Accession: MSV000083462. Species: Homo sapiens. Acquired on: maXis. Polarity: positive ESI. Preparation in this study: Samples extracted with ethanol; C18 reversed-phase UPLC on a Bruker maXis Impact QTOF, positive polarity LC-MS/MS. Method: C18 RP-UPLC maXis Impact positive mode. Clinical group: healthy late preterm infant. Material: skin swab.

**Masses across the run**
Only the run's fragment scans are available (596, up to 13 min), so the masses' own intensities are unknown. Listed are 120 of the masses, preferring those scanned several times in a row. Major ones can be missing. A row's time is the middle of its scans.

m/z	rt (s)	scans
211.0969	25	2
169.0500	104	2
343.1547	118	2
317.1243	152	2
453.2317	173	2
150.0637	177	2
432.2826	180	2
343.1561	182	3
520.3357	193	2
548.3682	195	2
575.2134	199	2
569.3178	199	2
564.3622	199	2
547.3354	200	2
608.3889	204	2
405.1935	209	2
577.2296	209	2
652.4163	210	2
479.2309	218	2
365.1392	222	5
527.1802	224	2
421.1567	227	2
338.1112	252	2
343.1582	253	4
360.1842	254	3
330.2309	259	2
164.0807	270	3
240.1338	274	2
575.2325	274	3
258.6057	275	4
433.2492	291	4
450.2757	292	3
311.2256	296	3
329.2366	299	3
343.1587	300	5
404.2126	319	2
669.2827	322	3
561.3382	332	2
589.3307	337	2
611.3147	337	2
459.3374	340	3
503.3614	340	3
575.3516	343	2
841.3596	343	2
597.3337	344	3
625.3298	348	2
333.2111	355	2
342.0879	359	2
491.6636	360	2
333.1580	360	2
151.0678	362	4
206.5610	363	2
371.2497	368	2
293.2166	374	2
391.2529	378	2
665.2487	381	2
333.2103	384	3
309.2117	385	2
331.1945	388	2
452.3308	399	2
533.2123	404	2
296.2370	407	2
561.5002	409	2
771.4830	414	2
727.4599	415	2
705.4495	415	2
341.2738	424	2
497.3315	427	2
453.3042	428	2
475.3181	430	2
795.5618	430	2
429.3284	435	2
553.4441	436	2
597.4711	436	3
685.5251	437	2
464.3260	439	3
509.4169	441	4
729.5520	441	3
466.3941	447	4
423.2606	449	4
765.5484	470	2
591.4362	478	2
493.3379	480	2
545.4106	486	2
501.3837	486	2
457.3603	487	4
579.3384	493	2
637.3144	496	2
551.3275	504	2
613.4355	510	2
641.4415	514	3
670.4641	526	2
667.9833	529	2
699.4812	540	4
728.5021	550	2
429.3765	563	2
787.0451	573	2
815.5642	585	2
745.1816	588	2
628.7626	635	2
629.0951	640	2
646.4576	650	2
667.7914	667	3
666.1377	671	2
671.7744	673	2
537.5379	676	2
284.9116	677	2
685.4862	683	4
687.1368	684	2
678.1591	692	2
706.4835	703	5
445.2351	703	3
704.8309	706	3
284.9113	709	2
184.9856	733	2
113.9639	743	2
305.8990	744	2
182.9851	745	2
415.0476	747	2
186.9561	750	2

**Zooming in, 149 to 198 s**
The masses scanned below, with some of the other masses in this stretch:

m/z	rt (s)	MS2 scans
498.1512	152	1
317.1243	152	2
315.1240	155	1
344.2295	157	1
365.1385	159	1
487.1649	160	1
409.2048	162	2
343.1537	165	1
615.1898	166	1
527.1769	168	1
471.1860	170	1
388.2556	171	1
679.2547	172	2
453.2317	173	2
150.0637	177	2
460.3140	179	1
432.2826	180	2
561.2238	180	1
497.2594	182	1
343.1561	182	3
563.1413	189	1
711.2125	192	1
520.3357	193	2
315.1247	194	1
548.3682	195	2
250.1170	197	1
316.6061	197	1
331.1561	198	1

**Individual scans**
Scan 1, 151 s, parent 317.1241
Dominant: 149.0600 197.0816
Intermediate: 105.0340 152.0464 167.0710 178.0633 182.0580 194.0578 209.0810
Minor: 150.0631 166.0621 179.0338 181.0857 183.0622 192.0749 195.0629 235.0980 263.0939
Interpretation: [M+H]+ of C18H18O5; best candidate, uncertain: Diethylene glycol dibenzoate, O=C(OCCOCCOC(=O)c1ccccc1)c1ccccc1. What was isolated is the M+2 isotope of that ion.

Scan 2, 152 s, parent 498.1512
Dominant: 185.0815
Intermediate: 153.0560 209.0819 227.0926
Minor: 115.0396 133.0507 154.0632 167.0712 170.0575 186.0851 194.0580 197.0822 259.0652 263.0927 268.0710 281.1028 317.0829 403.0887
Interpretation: Ion formula probably C19H29N3NaO9S+. Another ion of the same compound would help confirm this.
Assigned peaks:
133.0507: C5H9O4+
153.0560: C8H9O3+
167.0712: C9H11O3+
185.0815: C9H13O4+
197.0822: C10H13O4+
209.0819: C11H13O4+
259.0652: C11H15O5S+

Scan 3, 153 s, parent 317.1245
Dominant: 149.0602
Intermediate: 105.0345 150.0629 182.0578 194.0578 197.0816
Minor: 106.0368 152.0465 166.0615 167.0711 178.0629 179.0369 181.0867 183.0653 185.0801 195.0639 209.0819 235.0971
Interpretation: Ion C14H21O8+, likely [M+H]+ of C14H20O8; structure open. This scan alone may not settle the call.
Assigned peaks:
105.0345: C7H5O+
149.0602: C9H9O2+
167.0711: C9H11O3+
197.0816: C10H13O4+
209.0819: C11H13O4+

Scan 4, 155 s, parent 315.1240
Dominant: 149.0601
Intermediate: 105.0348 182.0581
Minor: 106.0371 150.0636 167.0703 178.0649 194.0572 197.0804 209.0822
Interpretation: [M+H]+ of C18H18O5; best candidate, uncertain: Diethylene glycol dibenzoate, O=C(OCCOCCOC(=O)c1ccccc1)c1ccccc1.
Assigned peaks:
105.0348: C7H5O+
149.0601: C9H9O2+
167.0703: C9H11O3+
197.0804: C10H13O4+
Chance of each structure for C18H18O5 [M+H]+:
Diethylene glycol dibenzoate, O=C(OCCOCCOC(=O)c1ccccc1)c1ccccc1 (0.54)
other (0.46)

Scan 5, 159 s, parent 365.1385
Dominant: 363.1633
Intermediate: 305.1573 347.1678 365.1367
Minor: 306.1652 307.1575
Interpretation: Ion formula probably C20H22NaO5+. Another ion of the same compound would help confirm this. Much of the strong signal is not assigned to this ion.

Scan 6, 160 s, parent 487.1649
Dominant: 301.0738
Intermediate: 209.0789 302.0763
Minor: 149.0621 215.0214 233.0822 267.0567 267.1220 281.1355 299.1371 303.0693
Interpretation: Tentative formulas, best first: C23H27N4O6S+ 0.08.

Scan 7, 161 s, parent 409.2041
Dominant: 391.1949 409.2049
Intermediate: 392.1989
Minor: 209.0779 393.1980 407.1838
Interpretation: Neutral losses: H2O to 391.1949. Tentative formulas, best first: C23H26FN4O2+ 0.78. If right, neutral C23H25FN4O2, [M+H]+.

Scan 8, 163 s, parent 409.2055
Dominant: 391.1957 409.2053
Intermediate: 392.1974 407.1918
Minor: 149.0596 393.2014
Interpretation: Neutral losses: H2O to 391.1957. Tentative formulas, best first: C23H26FN4O2+ 0.63. If right, neutral C23H25FN4O2, [M+H]+.

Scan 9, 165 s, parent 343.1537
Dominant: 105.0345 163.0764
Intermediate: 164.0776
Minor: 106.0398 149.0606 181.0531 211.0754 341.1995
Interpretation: [M+H]+ of C20H22O5; best candidate, uncertain: Di(propylene glycol) dibenzoate, CC(COCC(C)OC(=O)c1ccccc1)OC(=O)c1ccccc1. Class: Benzene and substituted derivatives.
Assigned peaks:
105.0345: C7H5O+
163.0764: C10H11O2+
211.0754: C14H11O2+
Chance of each structure for C20H22O5 [M+H]+:
Di(propylene glycol) dibenzoate, CC(COCC(C)OC(=O)c1ccccc1)OC(=O)c1ccccc1 (0.60)
2-(2-benzoyloxypropoxy)propyl benzoate, CC(COC(=O)c1ccccc1)OCC(C)OC(=O)c1ccccc1 (0.11)
3-(3-benzoyloxypropoxy)propyl benzoate, O=C(OCCCOCCCOC(=O)c1ccccc1)c1ccccc1 (0.10)
2-(1-benzoyloxypropan-2-yloxy)propyl benzoate, CC(COC(=O)c1ccccc1)OC(C)COC(=O)c1ccccc1 (0.09)
other (0.10)

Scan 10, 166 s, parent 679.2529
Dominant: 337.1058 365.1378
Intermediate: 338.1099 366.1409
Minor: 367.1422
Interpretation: Tentative formulas, best first: C40H39O10+ 0.17.

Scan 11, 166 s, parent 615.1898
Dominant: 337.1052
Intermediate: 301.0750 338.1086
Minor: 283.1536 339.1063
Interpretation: Tentative formulas, best first: C27H35O16+ 0.37.

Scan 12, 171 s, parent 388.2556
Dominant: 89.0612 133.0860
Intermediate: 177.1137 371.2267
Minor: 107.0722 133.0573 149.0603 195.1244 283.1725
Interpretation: [M+NH4]+ of C16H34O9, probably Octaethylene glycol, OCCOCCOCCOCCOCCOCCOCCOCCO. Class: Organooxygen compounds.
Assigned peaks:
89.0612: C4H9O2+
107.0722: C4H11O3+
133.0860: C6H13O3+
149.0603: C9H9O2+
177.1137: C8H17O4+
195.1244: C8H19O5+
283.1725: C12H27O7+
371.2267: C16H35O9+ (NH3 lost)
Chance of each structure for C16H34O9 [M+NH4]+:
Octaethylene glycol, OCCOCCOCCOCCOCCOCCOCCOCCO (0.89)
other (0.11)

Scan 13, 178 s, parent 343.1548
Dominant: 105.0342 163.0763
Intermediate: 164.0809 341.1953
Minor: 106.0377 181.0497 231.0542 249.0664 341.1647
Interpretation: [M+H]+ of C20H22O5; best candidate, uncertain: Di(propylene glycol) dibenzoate, CC(COCC(C)OC(=O)c1ccccc1)OC(=O)c1ccccc1. Class: Benzene and substituted derivatives.
Assigned peaks:
105.0342: C7H5O+
163.0763: C10H11O2+
181.0497: C9H9O4+
Chance of each structure for C20H22O5 [M+H]+:
Di(propylene glycol) dibenzoate, CC(COCC(C)OC(=O)c1ccccc1)OC(=O)c1ccccc1 (0.59)
2-(2-benzoyloxypropoxy)propyl benzoate, CC(COC(=O)c1ccccc1)OCC(C)OC(=O)c1ccccc1 (0.11)
3-(3-benzoyloxypropoxy)propyl benzoate, O=C(OCCCOCCCOC(=O)c1ccccc1)c1ccccc1 (0.10)
2-(1-benzoyloxypropan-2-yloxy)propyl benzoate, CC(COC(=O)c1ccccc1)OC(C)COC(=O)c1ccccc1 (0.09)
other (0.11)

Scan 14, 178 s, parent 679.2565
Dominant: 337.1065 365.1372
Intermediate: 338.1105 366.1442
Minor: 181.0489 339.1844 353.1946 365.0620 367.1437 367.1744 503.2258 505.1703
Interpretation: Tentative formulas, best first: C33H43O15+ 0.31; C31H44NaO15+ 0.13; C28H43N2O17+ 0.10.

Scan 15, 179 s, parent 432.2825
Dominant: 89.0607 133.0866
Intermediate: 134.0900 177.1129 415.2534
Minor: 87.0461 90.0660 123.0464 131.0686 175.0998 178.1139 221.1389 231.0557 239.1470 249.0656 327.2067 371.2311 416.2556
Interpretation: [M+NH4]+ of C18H38O10, probably Nonaethylene glycol, OCCOCCOCCOCCOCCOCCOCCOCCOCCO. Class: Organooxygen compounds.
Assigned peaks:
87.0461: C4H7O2+
89.0607: C4H9O2+
133.0866: C6H13O3+
177.1129: C8H17O4+
221.1389: C10H21O5+
239.1470: C10H23O6+
371.2311: C16H35O9+ (C2H7NO lost)
415.2534: C18H39O10+ (NH3 lost)
Chance of each structure for C18H38O10 [M+NH4]+:
Nonaethylene glycol, OCCOCCOCCOCCOCCOCCOCCOCCOCCO (0.87)
other (0.13)

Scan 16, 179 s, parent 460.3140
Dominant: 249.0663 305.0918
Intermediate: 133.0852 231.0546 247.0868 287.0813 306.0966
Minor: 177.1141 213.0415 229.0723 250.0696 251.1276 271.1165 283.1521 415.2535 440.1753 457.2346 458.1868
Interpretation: Ion formula probably C20H46NO10+. This scan alone may not settle the call. Much of the strong signal is not assigned to this ion.

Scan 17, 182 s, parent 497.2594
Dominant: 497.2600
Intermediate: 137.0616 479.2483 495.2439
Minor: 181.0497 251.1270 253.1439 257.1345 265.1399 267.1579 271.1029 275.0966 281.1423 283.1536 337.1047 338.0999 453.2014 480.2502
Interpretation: Neutral losses: H2O to 479.2483. Tentative formulas, best first: C23H37N4O8+ 0.25; C21H38N4NaO8+ 0.17; C27H37N4O3S+ 0.09.

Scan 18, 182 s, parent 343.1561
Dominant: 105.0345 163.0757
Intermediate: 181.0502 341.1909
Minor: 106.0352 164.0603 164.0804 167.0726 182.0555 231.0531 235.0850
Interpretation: [M+H]+ of C20H22O5; best candidate, uncertain: Di(propylene glycol) dibenzoate, CC(COCC(C)OC(=O)c1ccccc1)OC(=O)c1ccccc1. Class: Benzene and substituted derivatives.
Assigned peaks:
105.0345: C7H5O+
163.0757: C10H11O2+
181.0502: C9H9O4+
Chance of each structure for C20H22O5 [M+H]+:
Di(propylene glycol) dibenzoate, CC(COCC(C)OC(=O)c1ccccc1)OC(=O)c1ccccc1 (0.59)
2-(2-benzoyloxypropoxy)propyl benzoate, CC(COC(=O)c1ccccc1)OCC(C)OC(=O)c1ccccc1 (0.11)
3-(3-benzoyloxypropoxy)propyl benzoate, O=C(OCCCOCCCOC(=O)c1ccccc1)c1ccccc1 (0.10)
2-(1-benzoyloxypropan-2-yloxy)propyl benzoate, CC(COC(=O)c1ccccc1)OC(C)COC(=O)c1ccccc1 (0.09)
other (0.11)

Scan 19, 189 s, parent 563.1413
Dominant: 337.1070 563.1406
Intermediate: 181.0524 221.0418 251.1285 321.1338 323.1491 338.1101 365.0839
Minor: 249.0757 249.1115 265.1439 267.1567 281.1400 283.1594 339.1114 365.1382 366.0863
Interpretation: [M+Na]+ of C24H28O14; a weak lead is COc1cc(C(=O)OCC2OC(OC(=O)c3cc(OC)c(O)c(OC)c3)C(O)C(O)C2O)cc(OC)c1O or something close to it. Class: Tannins.
Assigned peaks:
221.0418: C9H10NaO5+
281.1400: C15H21O5+
563.1406: precursor
Chance of each structure for C24H28O14 [M+Na]+:
COc1cc(C(=O)OCC2OC(OC(=O)c3cc(OC)c(O)c(OC)c3)C(O)C(O)C2O)cc(OC)c1O (0.34)
COc1cc(C(=O)OCC2OC(Oc3c(OC)cc(C(=O)O)cc3OC)C(O)C(O)C2O)cc(OC)c1O (0.31)
other (0.35)

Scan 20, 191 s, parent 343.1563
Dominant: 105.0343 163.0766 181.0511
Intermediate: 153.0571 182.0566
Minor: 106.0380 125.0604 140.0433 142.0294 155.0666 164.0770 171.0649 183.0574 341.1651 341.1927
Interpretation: Ion formula probably C20H23O5+.
Assigned peaks:
105.0343: C7H5O+
125.0604: C7H9O2+
163.0766: C10H11O2+
171.0649: C8H11O4+
181.0511: C9H9O4+
Chance of each structure for C20H22O5 [M+H]+:
Di(propylene glycol) dibenzoate, CC(COCC(C)OC(=O)c1ccccc1)OC(=O)c1ccccc1 (0.13)
2-(2-benzoyloxypropoxy)propyl benzoate, CC(COC(=O)c1ccccc1)OCC(C)OC(=O)c1ccccc1 (0.07)
other (0.80)

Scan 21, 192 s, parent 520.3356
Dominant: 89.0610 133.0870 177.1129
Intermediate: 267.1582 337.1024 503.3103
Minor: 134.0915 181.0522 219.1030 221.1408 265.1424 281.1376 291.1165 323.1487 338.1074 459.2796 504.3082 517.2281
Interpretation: [M+NH4]+ of C22H46O12, probably undecaethylene glycol, OCCOCCOCCOCCOCCOCCOCCOCCOCCOCCOCCO. Class: Organooxygen compounds.
Assigned peaks:
89.0610: C4H9O2+
133.0870: C6H13O3+
177.1129: C8H17O4+
219.1030: C13H15O3+
265.1424: C15H21O4+
267.1582: C15H23O4+
281.1376: C15H21O5+
459.2796: C20H43O11+ (C2H7NO lost)
503.3103: C22H47O12+ (NH3 lost)
504.3082: C21H46NO12+ (CH4 lost)
Chance of each structure for C22H46O12 [M+NH4]+:
undecaethylene glycol, OCCOCCOCCOCCOCCOCCOCCOCCOCCOCCOCCO (0.81)
other (0.19)

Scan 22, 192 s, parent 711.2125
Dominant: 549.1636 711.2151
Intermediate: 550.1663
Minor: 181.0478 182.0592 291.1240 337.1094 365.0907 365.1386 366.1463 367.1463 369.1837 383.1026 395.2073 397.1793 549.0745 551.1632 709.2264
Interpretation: Ion C30H40NaO18+, likely [M+Na]+ of C30H40O18; structure open.

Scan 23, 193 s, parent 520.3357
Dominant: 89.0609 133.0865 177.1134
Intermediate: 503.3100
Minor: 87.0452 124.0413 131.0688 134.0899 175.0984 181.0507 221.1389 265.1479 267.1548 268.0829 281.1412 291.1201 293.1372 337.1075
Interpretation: [M+NH4]+ of C22H46O12, probably undecaethylene glycol, OCCOCCOCCOCCOCCOCCOCCOCCOCCOCCOCCO. Class: Organooxygen compounds.
Assigned peaks:
87.0452: C4H7O2+
89.0609: C4H9O2+
131.0688: C6H11O3+
133.0865: C6H13O3+
175.0984: C8H15O4+
177.1134: C8H17O4+
181.0507: C9H9O4+
221.1389: C10H21O5+
503.3100: C22H47O12+ (NH3 lost)
Chance of each structure for C22H46O12 [M+NH4]+:
undecaethylene glycol, OCCOCCOCCOCCOCCOCCOCCOCCOCCOCCOCCO (0.82)
other (0.18)

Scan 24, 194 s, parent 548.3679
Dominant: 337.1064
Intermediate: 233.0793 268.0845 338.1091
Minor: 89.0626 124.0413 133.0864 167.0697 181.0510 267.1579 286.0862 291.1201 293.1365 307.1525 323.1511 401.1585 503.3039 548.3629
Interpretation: The ion is C24H54NO12+. This scan alone may not settle the call. Much of the strong signal is not assigned to this ion.

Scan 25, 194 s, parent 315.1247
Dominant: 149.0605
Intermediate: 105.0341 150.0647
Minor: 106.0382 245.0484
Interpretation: [M+H]+ of C18H18O5; probably Diethylene glycol dibenzoate, O=C(OCCOCCOC(=O)c1ccccc1)c1ccccc1 or a near isomer.
Assigned peaks:
105.0341: C7H5O+
149.0605: C9H9O2+
Chance of each structure for C18H18O5 [M+H]+:
Diethylene glycol dibenzoate, O=C(OCCOCCOC(=O)c1ccccc1)c1ccccc1 (0.48)
other (0.52)

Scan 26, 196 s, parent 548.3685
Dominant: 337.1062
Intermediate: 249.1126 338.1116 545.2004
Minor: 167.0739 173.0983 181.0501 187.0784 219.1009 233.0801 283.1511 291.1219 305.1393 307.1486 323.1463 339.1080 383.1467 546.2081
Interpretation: Ion formula probably C24H54NO12+. This scan alone may not settle the call. Much of the strong signal is not assigned to this ion.

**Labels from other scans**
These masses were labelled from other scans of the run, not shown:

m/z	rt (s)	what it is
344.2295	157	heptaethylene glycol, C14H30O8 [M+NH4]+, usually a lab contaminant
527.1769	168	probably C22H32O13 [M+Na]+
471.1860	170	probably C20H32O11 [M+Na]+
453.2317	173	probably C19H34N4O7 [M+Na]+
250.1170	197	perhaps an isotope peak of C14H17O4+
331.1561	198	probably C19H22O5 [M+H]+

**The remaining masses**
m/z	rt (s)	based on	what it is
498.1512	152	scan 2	tentatively C19H29N3NaO9S+
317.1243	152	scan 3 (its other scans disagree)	probably C14H20O8 [M+H]+
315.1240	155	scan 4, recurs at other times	tentatively Diethylene glycol dibenzoate, C18H18O5 [M+H]+, usually a lab contaminant (perhaps background, or a peak's tail)
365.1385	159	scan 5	tentatively C20H22NaO5+ (the spectrum may be mixed)
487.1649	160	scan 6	no label
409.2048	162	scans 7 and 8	no label
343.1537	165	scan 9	tentatively Di(propylene glycol) dibenzoate, C20H22O5 [M+H]+, usually a lab contaminant
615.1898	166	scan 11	no label
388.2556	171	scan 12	likely Octaethylene glycol, C16H34O9 [M+NH4]+, usually a lab contaminant
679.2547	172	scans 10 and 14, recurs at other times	no label (perhaps background, or a peak's tail)
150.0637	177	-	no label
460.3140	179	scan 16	tentatively C20H46NO10+ (the spectrum may be mixed)
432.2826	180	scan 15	likely Nonaethylene glycol, C18H38O10 [M+NH4]+, usually a lab contaminant
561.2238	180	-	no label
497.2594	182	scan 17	no label
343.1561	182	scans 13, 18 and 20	tentatively Di(propylene glycol) dibenzoate, C20H22O5 [M+H]+, usually a lab contaminant
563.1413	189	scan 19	tentatively COc1cc(C(=O)OCC2OC(OC(=O)c3cc(OC)c(O)c(OC)c3)C(O)C(O)C2O)cc(OC)c1O or an isomer, C24H28O14 [M+Na]+
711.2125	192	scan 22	probably C30H40O18 [M+Na]+
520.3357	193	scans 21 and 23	likely undecaethylene glycol, C22H46O12 [M+NH4]+, usually a lab contaminant
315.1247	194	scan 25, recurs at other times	likely Diethylene glycol dibenzoate or an isomer, C18H18O5 [M+H]+, usually a lab contaminant (perhaps background, or a peak's tail)
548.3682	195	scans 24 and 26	probably C24H54NO12+ (the spectrum may be mixed)
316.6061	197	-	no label